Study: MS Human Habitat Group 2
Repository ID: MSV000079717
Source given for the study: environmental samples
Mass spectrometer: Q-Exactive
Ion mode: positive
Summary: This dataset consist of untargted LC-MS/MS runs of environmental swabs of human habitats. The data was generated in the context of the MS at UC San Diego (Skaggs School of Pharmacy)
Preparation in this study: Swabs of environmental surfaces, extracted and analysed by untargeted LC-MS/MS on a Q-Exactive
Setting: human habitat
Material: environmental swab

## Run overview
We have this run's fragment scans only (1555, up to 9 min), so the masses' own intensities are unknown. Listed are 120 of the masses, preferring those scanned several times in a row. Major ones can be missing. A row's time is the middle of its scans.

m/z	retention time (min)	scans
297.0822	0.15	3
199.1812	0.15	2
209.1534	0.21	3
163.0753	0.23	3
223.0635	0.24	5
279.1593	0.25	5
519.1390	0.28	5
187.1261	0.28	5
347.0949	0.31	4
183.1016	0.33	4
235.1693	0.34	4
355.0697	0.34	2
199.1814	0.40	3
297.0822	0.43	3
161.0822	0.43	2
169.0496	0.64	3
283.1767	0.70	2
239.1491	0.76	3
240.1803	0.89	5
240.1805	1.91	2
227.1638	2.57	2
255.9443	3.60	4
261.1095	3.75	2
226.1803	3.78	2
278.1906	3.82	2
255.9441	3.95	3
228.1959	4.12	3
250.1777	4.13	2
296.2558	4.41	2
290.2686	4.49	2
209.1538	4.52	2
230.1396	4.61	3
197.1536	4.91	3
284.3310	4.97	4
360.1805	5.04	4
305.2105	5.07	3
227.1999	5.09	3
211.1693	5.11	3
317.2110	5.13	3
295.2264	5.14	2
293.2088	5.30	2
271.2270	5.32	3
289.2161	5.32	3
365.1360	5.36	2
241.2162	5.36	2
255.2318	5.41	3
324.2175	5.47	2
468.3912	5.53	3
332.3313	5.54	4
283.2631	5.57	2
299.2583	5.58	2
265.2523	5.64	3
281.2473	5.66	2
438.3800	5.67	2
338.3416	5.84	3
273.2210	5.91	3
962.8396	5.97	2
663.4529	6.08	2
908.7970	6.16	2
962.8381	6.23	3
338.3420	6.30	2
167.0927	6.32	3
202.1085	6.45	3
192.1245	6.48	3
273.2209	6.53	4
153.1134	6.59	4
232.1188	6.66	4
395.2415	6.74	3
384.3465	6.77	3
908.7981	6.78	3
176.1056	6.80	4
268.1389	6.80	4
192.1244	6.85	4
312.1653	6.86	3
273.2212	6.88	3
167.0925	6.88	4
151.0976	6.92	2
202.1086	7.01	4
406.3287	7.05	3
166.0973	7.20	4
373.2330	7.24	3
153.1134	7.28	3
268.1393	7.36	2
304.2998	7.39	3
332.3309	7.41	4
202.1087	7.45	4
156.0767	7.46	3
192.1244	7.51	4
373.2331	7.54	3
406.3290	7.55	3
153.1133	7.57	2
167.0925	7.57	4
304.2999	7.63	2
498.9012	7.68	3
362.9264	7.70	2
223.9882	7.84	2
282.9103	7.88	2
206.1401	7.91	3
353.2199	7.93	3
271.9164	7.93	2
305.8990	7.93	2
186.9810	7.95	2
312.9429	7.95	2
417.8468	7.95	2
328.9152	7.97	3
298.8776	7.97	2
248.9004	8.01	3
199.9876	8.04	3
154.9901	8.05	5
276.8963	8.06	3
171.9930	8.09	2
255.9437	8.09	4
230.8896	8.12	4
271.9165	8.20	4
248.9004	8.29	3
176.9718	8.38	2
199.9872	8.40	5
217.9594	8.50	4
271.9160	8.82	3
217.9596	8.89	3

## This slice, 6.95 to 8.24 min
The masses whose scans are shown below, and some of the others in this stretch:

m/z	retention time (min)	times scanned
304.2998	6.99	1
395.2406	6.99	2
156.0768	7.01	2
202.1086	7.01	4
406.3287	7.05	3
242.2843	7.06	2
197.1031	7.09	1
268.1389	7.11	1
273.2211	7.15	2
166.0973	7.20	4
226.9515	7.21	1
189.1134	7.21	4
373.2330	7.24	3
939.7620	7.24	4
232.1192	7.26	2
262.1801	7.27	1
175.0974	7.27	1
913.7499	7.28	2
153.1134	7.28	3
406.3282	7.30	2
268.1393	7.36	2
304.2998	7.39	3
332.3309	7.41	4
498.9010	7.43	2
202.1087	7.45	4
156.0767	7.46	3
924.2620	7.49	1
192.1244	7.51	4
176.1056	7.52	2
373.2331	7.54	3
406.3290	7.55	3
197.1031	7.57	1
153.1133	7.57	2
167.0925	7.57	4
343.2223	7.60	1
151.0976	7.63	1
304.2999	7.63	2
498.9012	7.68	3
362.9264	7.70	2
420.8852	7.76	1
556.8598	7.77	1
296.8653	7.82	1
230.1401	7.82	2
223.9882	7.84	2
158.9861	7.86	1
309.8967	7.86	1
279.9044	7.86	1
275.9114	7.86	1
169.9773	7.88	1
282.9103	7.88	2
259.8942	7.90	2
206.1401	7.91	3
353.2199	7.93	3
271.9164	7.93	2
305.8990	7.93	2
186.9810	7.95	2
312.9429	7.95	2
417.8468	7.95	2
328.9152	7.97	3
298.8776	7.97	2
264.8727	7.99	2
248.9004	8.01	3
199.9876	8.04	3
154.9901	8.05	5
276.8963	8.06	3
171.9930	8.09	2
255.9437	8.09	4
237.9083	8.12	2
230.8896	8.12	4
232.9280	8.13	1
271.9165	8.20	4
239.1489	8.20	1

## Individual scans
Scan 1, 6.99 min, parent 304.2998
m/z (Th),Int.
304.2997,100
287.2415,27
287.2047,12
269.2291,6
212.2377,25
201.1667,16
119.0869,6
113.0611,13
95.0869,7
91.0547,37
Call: Fragments: 212.2377 C14H30N+, 119.0869 C9H11+, 95.0869 C7H11+, 91.0547 C7H7+. Composition C21H38N+; not identified further.

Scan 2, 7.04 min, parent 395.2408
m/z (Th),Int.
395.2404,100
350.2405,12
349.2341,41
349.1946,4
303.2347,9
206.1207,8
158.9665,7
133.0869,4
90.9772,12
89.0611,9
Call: Tentative composition C20H36NaO6+. This scan alone may not settle the call.

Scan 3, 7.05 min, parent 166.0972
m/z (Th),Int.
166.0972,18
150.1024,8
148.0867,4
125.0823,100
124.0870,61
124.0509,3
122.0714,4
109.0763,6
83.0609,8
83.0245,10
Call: Composition C8H12N3O+; not identified further. This scan alone may not settle the call.

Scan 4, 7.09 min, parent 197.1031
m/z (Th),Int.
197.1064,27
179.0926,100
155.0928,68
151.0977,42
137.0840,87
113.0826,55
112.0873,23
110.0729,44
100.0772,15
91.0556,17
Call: Fragments: 179.0926 C8H11N4O+, 155.0928 C6H11N4O+, 113.0826 C4H9N4+. C8H13N4O2+; most likely C8H12N4O2 as [M+H]+. No structure assigned.

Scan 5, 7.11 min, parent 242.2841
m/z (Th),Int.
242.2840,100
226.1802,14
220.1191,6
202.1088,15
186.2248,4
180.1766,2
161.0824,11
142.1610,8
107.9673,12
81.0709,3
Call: Tentative composition C16H36N+.

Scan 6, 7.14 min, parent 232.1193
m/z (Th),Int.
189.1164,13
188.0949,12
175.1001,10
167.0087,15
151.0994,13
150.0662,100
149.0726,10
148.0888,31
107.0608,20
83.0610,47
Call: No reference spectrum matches. Formula candidates: C11H14N5O+, score 0.85. The first would be C11H13N5O as [M+H]+. Assuming C11H14N5O+: fragments: 150.0662 C7H8N3O+, 83.0610 C4H7N2+.

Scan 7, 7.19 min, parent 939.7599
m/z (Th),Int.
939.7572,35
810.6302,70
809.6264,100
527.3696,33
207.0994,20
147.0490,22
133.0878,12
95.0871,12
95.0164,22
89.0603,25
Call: Tentative composition C57H104NaO8+. This ion alone may not settle the call.

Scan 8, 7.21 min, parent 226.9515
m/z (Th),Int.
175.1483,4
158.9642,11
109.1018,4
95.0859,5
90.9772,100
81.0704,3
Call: Reads as salt cluster ion.

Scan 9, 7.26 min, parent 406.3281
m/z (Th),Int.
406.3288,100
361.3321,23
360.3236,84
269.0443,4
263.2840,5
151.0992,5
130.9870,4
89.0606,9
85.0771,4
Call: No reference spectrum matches. Formula candidates: C20H44N3O5+, score 0.79. The first would be C20H43N3O5 as [M+H]+. Assuming C20H44N3O5+: fragments: 360.3236 C19H42N3O3+, 85.0771 C4H9N2+. Losses from the precursor: CH2O2 to 360.3236.

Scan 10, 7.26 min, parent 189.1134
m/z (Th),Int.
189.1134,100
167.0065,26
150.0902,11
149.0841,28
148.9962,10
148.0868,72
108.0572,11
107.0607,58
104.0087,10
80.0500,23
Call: Assigned product ions: 148.0868 C8H10N3+, 107.0607 C6H7N2+, 80.0500 C5H6N+. Tentative composition C10H13N4+.

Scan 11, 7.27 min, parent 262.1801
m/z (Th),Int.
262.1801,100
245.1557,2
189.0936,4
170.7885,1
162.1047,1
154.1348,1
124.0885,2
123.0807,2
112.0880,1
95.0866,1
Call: Peaks explained: 245.1557 C16H21O2+, 123.0807 C8H11O+. Composition C16H24NO2+; not identified further.

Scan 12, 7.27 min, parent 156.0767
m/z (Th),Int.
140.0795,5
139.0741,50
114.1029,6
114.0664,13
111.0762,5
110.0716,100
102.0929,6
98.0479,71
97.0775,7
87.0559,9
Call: Peaks explained: 114.0664 C4H8N3O+, 110.0716 C5H8N3+, 87.0559 C3H7N2O+. C6H10N3O2+; most likely C6H9N3O2 as [M+H]+. No structure assigned.

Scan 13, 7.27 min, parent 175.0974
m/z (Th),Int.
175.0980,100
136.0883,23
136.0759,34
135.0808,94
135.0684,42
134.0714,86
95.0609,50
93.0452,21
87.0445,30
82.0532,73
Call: Tentative composition C9H11N4+. This ion alone may not settle the call.

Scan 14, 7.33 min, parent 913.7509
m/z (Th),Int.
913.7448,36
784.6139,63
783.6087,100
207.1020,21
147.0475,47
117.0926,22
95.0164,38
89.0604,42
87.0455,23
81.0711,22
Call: Tentative composition C55H102NaO8+. This scan alone may not settle the call.

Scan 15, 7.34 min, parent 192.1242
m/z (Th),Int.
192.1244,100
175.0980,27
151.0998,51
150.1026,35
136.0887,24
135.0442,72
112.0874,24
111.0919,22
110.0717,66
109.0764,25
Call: Assigned ions: 150.1026 C8H12N3+, 110.0717 C5H8N3+. Composition C9H14N5+; not identified further.

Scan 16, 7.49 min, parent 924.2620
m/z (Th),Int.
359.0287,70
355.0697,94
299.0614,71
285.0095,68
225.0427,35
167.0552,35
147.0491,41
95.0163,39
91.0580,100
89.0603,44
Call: Reads as siloxane background ion.

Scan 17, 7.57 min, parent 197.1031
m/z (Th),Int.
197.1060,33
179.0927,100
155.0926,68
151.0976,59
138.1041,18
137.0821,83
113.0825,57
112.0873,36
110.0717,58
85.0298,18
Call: Assigned ions: 179.0927 C8H11N4O+, 137.0821 C6H9N4+. C8H13N4O2+; most likely C8H12N4O2 as [M+H]+. No structure assigned.

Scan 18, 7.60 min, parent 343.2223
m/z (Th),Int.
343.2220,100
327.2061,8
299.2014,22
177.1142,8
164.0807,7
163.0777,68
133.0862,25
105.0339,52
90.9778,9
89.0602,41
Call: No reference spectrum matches. No confident formula. Low-mass fragments fit 89.0602 C4H9O2+. Commonly read as 89.0602 (polyethylene glycol unit), though other structures fit.

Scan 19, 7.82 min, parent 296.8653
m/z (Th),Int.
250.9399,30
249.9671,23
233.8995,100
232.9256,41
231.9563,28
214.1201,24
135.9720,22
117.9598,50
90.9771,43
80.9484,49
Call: Tentative composition C8H3BrNaO2S2+. Much of the strong signal is not assigned to this ion.

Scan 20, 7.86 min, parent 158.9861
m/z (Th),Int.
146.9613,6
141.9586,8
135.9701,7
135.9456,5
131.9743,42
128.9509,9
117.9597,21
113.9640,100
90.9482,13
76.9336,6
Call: Reads as inorganic or metal-containing ion.

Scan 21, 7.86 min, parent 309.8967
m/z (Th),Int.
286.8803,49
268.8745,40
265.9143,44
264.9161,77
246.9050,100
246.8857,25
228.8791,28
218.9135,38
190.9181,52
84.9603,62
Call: Reads as inorganic or metal-containing ion.

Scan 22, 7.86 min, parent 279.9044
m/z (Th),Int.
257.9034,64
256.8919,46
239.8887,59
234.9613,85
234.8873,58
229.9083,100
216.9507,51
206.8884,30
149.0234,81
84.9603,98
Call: Reads as inorganic or metal-containing ion.

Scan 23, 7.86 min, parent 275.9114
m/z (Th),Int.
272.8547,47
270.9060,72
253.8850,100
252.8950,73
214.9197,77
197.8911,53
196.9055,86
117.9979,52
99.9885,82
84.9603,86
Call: Reads as inorganic or metal-containing ion.

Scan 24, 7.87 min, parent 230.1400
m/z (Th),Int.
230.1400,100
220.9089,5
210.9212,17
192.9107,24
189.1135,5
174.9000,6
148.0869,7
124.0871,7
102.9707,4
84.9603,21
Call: Fragment formulas: 189.1135 C10H13N4+, 148.0869 C8H10N3+, 124.0871 C6H10N3+. Tentative composition C12H16N5+.

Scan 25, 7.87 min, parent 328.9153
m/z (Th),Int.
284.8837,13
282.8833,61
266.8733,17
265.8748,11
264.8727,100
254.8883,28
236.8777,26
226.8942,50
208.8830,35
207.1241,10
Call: Reads as inorganic or metal-containing ion.

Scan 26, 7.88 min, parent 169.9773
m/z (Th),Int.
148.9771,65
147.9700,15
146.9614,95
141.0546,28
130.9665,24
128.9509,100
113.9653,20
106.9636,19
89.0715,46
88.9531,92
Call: Reads as inorganic or metal-containing ion.

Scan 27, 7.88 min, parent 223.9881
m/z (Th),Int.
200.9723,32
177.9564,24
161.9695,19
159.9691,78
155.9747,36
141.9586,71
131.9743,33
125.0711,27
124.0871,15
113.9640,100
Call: Reads as inorganic or metal-containing ion.

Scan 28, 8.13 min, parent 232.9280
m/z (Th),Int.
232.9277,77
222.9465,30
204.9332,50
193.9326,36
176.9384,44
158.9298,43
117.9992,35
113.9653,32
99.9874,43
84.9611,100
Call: Reads as inorganic or metal-containing ion.

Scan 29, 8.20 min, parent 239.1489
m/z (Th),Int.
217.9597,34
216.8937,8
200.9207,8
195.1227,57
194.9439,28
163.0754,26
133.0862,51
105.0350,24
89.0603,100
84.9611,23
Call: Assigned product ions: 195.1227 C8H19O5+, 133.0862 C6H13O3+, 89.0603 C4H9O2+. [M+H]+ of C10H22O6; probably pentaethylene glycol, OCCOCCOCCOCCOCCO or a near isomer. Class: Organooxygen compounds.
Possible structures for C10H22O6 [M+H]+ (probability):
  pentaethylene glycol, OCCOCCOCCOCCOCCO: 0.37
  other: 0.63

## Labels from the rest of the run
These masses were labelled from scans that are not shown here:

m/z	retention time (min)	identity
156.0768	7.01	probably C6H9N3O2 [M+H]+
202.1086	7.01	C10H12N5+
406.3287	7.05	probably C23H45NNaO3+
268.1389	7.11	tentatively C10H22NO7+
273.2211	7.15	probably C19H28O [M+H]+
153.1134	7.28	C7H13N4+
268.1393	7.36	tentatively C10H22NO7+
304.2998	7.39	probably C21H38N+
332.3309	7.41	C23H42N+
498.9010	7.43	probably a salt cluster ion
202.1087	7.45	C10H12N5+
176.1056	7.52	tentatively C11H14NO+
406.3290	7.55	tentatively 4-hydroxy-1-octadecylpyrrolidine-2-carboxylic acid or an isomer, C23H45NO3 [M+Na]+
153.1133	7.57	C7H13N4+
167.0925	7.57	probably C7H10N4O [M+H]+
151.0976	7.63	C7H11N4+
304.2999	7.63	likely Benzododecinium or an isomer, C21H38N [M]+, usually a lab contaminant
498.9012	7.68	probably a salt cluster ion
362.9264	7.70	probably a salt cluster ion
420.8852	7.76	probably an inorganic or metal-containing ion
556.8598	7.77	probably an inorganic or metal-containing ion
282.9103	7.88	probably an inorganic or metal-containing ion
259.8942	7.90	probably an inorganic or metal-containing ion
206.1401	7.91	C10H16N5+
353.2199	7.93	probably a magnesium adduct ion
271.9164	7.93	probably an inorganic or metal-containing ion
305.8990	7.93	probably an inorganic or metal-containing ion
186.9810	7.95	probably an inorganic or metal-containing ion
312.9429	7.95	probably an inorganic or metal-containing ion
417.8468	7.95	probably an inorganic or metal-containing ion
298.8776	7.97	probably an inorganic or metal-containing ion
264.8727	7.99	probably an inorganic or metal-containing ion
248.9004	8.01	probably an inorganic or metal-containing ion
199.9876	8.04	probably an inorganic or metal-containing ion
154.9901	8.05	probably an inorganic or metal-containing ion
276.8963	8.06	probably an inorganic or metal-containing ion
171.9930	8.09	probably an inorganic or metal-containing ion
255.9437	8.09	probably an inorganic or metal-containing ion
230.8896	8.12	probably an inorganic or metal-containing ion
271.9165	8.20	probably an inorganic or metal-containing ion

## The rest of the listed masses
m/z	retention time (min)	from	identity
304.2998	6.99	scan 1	probably C21H38N+
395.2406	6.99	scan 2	tentatively C20H36NaO6+
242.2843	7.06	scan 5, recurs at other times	tentatively C16H36N+ (perhaps background, or a peak's tail)
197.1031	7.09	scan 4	probably C8H12N4O2 [M+H]+
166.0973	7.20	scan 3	probably C8H12N3O+
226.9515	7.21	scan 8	probably a salt cluster ion
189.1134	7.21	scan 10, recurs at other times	tentatively C10H13N4+ (perhaps background, or a peak's tail)
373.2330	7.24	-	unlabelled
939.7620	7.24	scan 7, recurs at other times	tentatively C57H104NaO8+ (perhaps background, or a peak's tail)
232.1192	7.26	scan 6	unlabelled
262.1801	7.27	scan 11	C16H24NO2+
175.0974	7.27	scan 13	tentatively C9H11N4+
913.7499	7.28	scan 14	tentatively C55H102NaO8+
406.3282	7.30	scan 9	unlabelled
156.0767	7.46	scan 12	probably C6H9N3O2 [M+H]+
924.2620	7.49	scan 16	probably a siloxane background ion
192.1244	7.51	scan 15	probably C9H14N5+
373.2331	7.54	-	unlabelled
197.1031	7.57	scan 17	probably C8H12N4O2 [M+H]+
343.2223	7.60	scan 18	unlabelled
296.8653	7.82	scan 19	tentatively C8H3BrNaO2S2+ (the spectrum may be mixed)
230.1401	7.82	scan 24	tentatively C12H16N5+
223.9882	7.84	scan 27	probably an inorganic or metal-containing ion
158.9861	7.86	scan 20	probably an inorganic or metal-containing ion
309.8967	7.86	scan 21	probably an inorganic or metal-containing ion
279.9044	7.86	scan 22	probably an inorganic or metal-containing ion
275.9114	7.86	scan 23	probably an inorganic or metal-containing ion
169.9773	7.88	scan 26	probably an inorganic or metal-containing ion
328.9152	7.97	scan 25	probably an inorganic or metal-containing ion
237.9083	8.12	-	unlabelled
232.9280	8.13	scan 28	probably an inorganic or metal-containing ion
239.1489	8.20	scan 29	likely pentaethylene glycol or an isomer, C10H22O6 [M+H]+, usually a lab contaminant